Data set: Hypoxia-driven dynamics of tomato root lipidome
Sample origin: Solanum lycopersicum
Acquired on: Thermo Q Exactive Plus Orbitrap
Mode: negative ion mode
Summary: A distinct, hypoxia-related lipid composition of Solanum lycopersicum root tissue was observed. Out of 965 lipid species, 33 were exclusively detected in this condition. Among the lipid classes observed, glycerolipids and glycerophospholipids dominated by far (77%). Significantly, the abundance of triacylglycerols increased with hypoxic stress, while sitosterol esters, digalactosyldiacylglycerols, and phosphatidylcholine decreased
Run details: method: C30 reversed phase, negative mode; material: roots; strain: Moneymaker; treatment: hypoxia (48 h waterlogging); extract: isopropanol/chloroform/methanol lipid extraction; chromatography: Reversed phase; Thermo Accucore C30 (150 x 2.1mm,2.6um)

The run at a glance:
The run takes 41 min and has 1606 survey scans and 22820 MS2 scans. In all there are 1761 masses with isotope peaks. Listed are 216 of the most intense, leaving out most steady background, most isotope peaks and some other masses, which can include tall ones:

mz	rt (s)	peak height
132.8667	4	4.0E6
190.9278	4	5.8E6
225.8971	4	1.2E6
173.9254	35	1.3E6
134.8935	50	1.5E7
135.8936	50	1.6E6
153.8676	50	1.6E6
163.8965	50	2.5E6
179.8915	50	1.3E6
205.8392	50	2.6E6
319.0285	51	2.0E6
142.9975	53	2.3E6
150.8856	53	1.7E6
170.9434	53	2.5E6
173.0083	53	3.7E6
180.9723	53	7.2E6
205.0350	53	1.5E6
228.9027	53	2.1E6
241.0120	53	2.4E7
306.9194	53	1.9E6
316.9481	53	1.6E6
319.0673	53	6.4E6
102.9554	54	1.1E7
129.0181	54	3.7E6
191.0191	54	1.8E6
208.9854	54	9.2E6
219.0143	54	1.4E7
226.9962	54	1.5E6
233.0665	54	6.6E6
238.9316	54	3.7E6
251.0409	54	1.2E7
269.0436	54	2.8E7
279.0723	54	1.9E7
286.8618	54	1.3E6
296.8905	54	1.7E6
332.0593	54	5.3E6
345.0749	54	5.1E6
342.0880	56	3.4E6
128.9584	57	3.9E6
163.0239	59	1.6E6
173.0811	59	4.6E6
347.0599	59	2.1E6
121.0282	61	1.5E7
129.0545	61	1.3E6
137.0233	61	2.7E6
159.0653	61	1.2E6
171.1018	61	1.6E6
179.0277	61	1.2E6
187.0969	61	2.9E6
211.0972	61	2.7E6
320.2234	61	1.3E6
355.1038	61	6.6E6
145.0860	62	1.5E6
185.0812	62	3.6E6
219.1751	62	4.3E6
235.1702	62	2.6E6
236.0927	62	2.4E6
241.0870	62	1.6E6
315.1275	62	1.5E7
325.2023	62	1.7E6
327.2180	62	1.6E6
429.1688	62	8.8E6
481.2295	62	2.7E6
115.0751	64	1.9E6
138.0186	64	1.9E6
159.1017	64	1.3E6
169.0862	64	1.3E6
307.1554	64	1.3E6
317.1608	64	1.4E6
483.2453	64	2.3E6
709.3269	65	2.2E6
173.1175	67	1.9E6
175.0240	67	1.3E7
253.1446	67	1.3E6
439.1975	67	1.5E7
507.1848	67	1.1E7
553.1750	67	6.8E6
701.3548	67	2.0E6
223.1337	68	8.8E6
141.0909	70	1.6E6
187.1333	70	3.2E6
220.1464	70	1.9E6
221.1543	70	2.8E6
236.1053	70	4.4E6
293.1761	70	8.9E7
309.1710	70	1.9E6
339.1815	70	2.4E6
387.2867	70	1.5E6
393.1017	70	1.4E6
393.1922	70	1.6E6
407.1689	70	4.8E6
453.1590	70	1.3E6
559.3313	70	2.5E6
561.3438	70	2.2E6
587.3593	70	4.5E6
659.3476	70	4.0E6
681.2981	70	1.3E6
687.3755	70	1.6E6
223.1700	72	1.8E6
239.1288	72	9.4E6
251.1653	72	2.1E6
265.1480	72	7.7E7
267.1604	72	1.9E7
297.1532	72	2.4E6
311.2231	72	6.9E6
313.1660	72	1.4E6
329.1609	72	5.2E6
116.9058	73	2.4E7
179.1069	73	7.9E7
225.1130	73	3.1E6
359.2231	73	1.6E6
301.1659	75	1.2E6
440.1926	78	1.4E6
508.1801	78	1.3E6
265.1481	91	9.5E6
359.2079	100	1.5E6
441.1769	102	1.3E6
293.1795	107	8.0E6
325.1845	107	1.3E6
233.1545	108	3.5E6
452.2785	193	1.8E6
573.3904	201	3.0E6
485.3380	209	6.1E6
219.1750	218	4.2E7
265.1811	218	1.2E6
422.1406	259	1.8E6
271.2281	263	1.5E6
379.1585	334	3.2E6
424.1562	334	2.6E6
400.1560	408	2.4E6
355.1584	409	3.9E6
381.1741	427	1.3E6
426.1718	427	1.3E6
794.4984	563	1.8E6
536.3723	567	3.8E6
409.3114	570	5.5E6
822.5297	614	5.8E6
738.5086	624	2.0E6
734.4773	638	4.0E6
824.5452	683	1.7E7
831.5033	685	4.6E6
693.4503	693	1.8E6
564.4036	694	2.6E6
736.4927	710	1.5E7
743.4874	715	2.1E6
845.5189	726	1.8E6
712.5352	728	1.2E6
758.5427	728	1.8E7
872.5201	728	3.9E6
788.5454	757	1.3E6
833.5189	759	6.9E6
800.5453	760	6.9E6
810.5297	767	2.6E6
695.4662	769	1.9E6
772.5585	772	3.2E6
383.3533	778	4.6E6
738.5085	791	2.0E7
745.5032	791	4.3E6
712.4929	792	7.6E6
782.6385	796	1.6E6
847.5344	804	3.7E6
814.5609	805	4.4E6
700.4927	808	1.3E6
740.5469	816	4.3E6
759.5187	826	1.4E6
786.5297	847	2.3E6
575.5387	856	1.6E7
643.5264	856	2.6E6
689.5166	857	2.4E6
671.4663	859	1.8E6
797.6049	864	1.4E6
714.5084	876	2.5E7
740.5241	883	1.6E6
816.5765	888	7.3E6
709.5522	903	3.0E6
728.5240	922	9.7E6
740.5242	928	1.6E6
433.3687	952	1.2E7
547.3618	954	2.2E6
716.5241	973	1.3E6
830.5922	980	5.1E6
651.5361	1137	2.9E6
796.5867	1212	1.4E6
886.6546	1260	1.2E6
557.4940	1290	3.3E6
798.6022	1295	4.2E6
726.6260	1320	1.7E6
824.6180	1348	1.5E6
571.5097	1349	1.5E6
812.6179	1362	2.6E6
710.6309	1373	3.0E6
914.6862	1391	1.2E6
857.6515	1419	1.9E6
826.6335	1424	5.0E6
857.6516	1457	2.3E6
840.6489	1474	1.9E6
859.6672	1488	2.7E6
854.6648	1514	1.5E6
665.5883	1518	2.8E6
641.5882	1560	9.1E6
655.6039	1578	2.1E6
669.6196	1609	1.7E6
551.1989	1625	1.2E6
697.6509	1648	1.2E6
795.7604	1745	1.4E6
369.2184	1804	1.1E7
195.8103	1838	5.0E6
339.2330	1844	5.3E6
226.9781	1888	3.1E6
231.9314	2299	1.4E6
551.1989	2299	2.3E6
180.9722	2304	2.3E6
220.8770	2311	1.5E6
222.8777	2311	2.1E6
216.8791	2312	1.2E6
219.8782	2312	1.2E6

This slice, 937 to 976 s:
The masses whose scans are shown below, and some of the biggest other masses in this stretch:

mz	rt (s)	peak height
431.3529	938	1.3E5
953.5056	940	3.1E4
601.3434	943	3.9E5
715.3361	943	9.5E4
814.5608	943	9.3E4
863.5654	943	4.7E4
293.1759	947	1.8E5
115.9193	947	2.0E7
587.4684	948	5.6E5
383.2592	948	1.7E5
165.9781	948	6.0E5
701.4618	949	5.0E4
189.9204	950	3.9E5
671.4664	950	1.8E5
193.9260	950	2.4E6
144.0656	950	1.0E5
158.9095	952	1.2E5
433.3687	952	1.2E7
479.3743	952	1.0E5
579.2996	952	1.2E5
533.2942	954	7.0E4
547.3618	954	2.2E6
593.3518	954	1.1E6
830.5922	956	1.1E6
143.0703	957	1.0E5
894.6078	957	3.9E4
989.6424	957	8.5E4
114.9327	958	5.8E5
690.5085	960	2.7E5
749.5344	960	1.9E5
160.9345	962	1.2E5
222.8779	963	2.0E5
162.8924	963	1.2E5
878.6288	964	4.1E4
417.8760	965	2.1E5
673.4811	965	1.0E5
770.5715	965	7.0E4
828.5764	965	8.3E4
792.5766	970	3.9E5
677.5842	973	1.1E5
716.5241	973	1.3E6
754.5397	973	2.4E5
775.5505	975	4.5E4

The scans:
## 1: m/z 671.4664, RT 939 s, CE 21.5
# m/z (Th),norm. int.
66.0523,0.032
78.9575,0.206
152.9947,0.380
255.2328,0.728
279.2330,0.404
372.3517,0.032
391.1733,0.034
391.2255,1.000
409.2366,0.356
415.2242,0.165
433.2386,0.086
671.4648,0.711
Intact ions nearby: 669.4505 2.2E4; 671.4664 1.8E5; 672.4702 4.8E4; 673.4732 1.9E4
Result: Assigned product ions: 409.2366 C19H38O7P-, 391.2255 C19H36O6P-, 279.2330 C18H31O2-, 255.2328 C16H31O2-. phosphatidic acid; PA 16:0_18:2; C37H69O8P; [M-H]-.

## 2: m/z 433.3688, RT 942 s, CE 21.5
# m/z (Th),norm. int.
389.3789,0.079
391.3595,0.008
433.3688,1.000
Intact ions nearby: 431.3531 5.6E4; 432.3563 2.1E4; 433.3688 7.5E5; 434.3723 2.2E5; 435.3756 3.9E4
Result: Likely formula C28H50O3 ([M-H]-, ion C28H49O3-). (p = 1.00). Likely class: Pyrans.
Ranked candidates for C28H50O3 [M-H]-: 4-hydroxy-6-tricosylpyran-2-one, CCCCCCCCCCCCCCCCCCCCCCCc1cc(O)cc(=O)o1 0.49; not listed 0.51

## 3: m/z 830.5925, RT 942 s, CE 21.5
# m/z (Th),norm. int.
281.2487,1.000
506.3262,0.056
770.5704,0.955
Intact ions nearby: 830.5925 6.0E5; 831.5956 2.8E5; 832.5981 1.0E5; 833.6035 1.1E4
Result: [M+HCOO]- of PC 18:1_18:1, C44H84NO8P (rule-based lipid annotation).

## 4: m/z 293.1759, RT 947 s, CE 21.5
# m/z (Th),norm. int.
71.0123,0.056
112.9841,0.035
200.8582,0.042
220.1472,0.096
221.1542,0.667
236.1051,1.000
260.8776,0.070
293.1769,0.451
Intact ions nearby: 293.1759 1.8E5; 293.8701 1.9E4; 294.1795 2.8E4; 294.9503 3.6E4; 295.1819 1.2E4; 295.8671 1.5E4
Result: Likely formula C17H26O4 ([M-H]-, ion C17H25O4-). (p = 0.99).
Ranked candidates for C17H26O4 [M-H]-: CC(C)(C)C1=CC(O)(CCC(=O)O)C=C(C(C)(C)C)C1=O 0.37; CCOC(=O)C1=CC(O)(C(C)(C)C)C(=O)C(C(C)(C)C)=C1 0.04; (3,5-ditert-butyl-4-hydroxyphenyl) 3-hydroxypropanoate, CC(C)(C)c1cc(OC(=O)CCO)cc(C(C)(C)C)c1O 0.04; not listed 0.55

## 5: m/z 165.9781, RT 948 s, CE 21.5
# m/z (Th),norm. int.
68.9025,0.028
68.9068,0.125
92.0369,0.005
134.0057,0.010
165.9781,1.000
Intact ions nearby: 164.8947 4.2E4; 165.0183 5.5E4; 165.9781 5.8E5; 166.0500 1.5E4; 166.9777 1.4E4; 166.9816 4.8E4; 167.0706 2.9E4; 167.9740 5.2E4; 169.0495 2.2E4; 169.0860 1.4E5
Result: Reads as inorganic or metal-containing ion. (p = 0.80)

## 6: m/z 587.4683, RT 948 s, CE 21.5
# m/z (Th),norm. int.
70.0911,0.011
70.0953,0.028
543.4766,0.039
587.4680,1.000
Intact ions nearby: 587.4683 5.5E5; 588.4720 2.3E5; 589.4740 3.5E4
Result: Tentative composition C37H63O5-. (p = 0.69)

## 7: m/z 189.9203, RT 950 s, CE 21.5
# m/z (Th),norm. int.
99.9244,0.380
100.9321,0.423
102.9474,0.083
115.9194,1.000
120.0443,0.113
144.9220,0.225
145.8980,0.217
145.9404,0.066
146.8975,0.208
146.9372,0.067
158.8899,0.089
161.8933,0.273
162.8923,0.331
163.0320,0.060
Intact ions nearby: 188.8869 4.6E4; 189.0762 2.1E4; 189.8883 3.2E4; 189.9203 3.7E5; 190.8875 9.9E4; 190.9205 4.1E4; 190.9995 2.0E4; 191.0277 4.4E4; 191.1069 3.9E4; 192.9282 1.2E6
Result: Reads as inorganic or metal-containing ion. (p = 0.80)

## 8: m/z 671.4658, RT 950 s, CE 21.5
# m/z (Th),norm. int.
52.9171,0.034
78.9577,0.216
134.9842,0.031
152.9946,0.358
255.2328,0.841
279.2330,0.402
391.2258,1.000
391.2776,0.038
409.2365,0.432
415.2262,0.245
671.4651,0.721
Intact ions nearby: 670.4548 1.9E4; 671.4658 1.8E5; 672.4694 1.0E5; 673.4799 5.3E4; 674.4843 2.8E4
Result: Fragments: 391.2258 C19H36O6P-, 255.2328 C16H31O2-. Lipid: PA 16:0_18:2 (C37H69O8P, [M-H]-). Chain lengths come from the fragments; sn-positions and double-bond positions are open.

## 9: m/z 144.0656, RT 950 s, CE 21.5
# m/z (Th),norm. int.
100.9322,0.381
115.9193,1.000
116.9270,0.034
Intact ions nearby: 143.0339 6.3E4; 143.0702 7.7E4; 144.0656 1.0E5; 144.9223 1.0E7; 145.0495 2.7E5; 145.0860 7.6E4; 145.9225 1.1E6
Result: Reads as inorganic or metal-containing ion. (p = 0.80)

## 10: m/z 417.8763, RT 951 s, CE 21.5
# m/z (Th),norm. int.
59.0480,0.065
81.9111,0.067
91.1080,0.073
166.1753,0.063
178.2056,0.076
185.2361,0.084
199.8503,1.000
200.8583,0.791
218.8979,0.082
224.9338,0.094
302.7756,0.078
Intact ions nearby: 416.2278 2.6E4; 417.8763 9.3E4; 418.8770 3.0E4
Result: Reads as inorganic or metal-containing ion. A better scan would help confirm this. (p = 0.78)

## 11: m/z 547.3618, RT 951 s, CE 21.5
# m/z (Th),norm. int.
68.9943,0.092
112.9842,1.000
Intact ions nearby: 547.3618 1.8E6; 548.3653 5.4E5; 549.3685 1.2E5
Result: Comes out with scan 2, and the two masses fit one molecule, C28H50O3, as [M-H]- there and [M+CF3COO]- here. That would make the ion C30H50F3O5-.

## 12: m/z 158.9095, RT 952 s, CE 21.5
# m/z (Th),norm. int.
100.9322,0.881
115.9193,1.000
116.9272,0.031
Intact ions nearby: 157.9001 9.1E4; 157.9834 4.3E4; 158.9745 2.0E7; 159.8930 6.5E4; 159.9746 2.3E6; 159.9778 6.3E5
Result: Reads as inorganic or metal-containing ion. (p = 0.80) The spectrum may be mixed.

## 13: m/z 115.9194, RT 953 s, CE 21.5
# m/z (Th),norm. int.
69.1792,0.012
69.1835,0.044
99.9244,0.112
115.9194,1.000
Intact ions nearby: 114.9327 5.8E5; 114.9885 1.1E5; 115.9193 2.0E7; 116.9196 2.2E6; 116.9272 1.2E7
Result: Reads as inorganic or metal-containing ion. A better scan would help confirm this. (p = 0.78)

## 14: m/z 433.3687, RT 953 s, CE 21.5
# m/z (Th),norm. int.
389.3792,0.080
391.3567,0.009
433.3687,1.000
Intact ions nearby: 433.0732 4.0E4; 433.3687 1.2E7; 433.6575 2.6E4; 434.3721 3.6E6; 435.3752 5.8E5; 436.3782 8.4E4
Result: Likely formula C28H50O3 ([M-H]-, ion C28H49O3-). (p = 1.00). Likely class: Pyrans.
Ranked candidates for C28H50O3 [M-H]-: 4-hydroxy-6-tricosylpyran-2-one, CCCCCCCCCCCCCCCCCCCCCCCc1cc(O)cc(=O)o1 0.49; not listed 0.51

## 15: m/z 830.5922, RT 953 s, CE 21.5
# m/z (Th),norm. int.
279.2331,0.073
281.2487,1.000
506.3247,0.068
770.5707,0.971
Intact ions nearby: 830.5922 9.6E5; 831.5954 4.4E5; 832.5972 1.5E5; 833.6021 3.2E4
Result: Peaks explained: 770.5707 C43H81NO8P-, 281.2487 C18H33O2-. phosphatidylcholine; PC 18:1_18:1; C44H84NO8P; [M+HCOO]-.

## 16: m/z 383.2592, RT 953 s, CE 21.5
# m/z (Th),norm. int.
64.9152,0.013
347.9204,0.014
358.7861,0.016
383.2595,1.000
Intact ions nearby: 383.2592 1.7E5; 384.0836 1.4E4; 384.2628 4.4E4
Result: Tentative composition C25H35O3-.

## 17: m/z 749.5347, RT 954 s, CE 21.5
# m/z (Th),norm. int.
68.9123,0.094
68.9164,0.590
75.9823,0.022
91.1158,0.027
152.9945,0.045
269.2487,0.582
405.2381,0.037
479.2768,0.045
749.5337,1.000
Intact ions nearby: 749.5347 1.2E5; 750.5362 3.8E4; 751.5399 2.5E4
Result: Peaks explained: 479.2768 C23H44O8P-, 269.2487 C17H33O2-. Lipid: PG 17:0_17:0 (C40H79O10P, [M-H]-).

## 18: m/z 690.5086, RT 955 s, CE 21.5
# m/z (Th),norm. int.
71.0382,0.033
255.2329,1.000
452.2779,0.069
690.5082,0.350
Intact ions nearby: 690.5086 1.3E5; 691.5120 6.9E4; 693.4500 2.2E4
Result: Peaks explained: 452.2779 C21H43NO7P-, 255.2329 C16H31O2-. Lipid: PE 16:0_16:0 (C37H74NO8P, [M-H]-).

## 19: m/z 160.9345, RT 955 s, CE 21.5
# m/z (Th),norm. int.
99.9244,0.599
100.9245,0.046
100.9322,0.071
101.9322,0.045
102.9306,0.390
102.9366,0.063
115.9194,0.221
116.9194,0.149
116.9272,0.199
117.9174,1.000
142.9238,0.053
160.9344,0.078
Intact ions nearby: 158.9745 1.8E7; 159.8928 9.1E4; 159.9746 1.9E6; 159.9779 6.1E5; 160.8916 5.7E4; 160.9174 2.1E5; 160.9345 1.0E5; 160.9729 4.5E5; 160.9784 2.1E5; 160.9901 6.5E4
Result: Reads as inorganic or metal-containing ion. (p = 0.80) The spectrum may be mixed.

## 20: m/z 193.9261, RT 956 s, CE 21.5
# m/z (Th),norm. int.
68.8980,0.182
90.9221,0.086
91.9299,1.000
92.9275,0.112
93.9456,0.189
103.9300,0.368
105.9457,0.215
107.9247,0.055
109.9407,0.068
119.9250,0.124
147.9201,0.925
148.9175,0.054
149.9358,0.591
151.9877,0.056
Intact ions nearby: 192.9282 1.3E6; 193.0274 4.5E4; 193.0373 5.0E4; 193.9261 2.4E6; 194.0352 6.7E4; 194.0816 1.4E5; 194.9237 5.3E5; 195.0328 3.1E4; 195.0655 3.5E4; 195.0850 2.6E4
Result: Reads as inorganic or metal-containing ion. (p = 0.80)

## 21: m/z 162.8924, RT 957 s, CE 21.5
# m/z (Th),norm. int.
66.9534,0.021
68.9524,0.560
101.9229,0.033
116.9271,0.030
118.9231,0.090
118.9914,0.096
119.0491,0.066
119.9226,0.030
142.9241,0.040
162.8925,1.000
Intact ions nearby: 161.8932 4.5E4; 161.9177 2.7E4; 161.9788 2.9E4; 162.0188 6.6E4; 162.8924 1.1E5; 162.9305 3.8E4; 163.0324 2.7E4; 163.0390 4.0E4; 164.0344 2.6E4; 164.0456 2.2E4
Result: Reads as inorganic or metal-containing ion. (p = 0.80) The spectrum may be mixed.

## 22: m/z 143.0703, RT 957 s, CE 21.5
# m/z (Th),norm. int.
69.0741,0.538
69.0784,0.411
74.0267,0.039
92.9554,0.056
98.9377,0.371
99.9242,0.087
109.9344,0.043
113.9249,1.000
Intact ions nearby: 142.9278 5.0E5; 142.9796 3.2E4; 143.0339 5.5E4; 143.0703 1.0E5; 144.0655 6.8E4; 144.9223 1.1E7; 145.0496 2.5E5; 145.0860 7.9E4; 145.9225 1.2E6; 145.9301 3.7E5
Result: Reads as inorganic or metal-containing ion. A better scan would help confirm this. (p = 0.78) The spectrum may be mixed.

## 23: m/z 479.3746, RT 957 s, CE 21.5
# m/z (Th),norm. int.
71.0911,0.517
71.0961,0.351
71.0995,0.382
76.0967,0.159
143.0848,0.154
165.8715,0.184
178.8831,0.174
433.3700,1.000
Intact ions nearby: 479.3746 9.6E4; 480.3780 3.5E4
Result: This mass peaks at the same time as that of scan 2, and the two masses fit one molecule, C28H50O3, as [M-H]- there and [M+HCOO]- here. That would make the ion C29H51O5-.

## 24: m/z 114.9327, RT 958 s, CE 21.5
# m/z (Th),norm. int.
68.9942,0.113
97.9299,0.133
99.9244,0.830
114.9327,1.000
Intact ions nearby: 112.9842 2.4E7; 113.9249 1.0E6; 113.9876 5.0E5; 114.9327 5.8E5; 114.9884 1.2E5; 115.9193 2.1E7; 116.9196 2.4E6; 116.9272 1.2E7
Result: Reads as inorganic or metal-containing ion. A better scan would help confirm this. (p = 0.78)

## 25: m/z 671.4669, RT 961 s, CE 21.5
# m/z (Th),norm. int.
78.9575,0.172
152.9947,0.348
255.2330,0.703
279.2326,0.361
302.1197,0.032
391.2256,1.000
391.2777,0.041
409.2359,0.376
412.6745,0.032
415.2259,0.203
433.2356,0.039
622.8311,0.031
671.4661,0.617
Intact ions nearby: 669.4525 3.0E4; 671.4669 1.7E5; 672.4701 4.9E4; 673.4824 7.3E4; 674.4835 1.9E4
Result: Peaks explained: 391.2256 C19H36O6P-, 255.2330 C16H31O2-. phosphatidic acid; PA 16:0_18:2; C37H69O8P; [M-H]-.

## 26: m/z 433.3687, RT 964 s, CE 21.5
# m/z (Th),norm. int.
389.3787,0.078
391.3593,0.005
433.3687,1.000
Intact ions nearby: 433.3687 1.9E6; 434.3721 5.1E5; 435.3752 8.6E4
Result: Likely formula C28H50O3 ([M-H]-, ion C28H49O3-). (p = 1.00).
Ranked candidates for C28H50O3 [M-H]-: 4-hydroxy-6-tricosylpyran-2-one, CCCCCCCCCCCCCCCCCCCCCCCc1cc(O)cc(=O)o1 0.49; not listed 0.51

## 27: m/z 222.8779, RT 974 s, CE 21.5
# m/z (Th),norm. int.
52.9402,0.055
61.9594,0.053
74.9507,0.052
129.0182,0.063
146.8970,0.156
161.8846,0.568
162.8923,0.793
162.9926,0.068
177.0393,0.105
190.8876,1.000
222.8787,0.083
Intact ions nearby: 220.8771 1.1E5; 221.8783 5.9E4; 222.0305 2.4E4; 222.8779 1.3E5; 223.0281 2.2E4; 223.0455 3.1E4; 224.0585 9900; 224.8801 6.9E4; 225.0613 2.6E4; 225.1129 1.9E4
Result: Reads as inorganic or metal-containing ion. (p = 0.80)

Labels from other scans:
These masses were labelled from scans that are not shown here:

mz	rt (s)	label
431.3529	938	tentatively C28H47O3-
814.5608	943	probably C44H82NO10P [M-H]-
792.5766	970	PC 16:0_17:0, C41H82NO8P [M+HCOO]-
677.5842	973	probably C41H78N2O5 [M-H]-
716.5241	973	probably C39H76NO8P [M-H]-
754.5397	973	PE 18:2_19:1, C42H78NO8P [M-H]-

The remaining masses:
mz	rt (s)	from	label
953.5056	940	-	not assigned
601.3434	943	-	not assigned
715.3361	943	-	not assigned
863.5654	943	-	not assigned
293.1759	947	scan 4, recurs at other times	probably C17H26O4 [M-H]- (perhaps background, or a peak's tail)
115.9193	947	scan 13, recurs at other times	probably an inorganic or metal-containing ion (perhaps background, or a peak's tail)
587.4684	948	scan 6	tentatively C37H63O5-
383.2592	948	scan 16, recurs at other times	tentatively C25H35O3- (perhaps background, or a peak's tail)
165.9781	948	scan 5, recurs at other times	probably an inorganic or metal-containing ion (perhaps background, or a peak's tail)
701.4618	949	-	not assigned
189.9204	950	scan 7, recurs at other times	probably an inorganic or metal-containing ion (perhaps background, or a peak's tail)
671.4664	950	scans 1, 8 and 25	PA 16:0_18:2, C37H69O8P [M-H]-
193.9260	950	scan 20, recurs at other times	probably an inorganic or metal-containing ion (perhaps background, or a peak's tail)
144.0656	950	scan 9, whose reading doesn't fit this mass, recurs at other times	not assigned (perhaps background, or a peak's tail)
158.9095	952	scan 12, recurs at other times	probably an inorganic or metal-containing ion (perhaps background, or a peak's tail)
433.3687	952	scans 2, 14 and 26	probably C28H50O3 [M-H]-
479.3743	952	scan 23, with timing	probably [M+HCOO]- of the molecule that gives 433.3687 (C28H50O3)
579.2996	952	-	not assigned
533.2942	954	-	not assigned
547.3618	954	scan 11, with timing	probably [M+CF3COO]- of the molecule that gives 433.3687 (C28H50O3)
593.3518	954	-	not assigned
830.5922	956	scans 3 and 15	PC 18:1_18:1, C44H84NO8P [M+HCOO]-
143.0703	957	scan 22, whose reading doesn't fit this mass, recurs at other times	not assigned (perhaps background, or a peak's tail)
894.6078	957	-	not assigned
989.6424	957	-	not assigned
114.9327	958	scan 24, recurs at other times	probably an inorganic or metal-containing ion (perhaps background, or a peak's tail)
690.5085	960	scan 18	PE 16:0_16:0, C37H74NO8P [M-H]-
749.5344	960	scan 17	PG 17:0_17:0 or its isomer BMP, C40H79O10P [M-H]-
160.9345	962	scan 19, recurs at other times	probably an inorganic or metal-containing ion (perhaps background, or a peak's tail)
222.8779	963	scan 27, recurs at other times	probably an inorganic or metal-containing ion (perhaps background, or a peak's tail)
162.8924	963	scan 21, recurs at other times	probably an inorganic or metal-containing ion (perhaps background, or a peak's tail)
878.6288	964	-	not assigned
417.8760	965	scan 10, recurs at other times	probably an inorganic or metal-containing ion (perhaps background, or a peak's tail)
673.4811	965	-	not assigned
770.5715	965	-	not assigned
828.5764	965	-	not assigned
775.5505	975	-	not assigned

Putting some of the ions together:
- At 952 s, 3 masses probably come from one molecule, C28H50O3: 433.3687 [M-H]-, 479.3743 [M+HCOO]- and 547.3618 [M+CF3COO]-.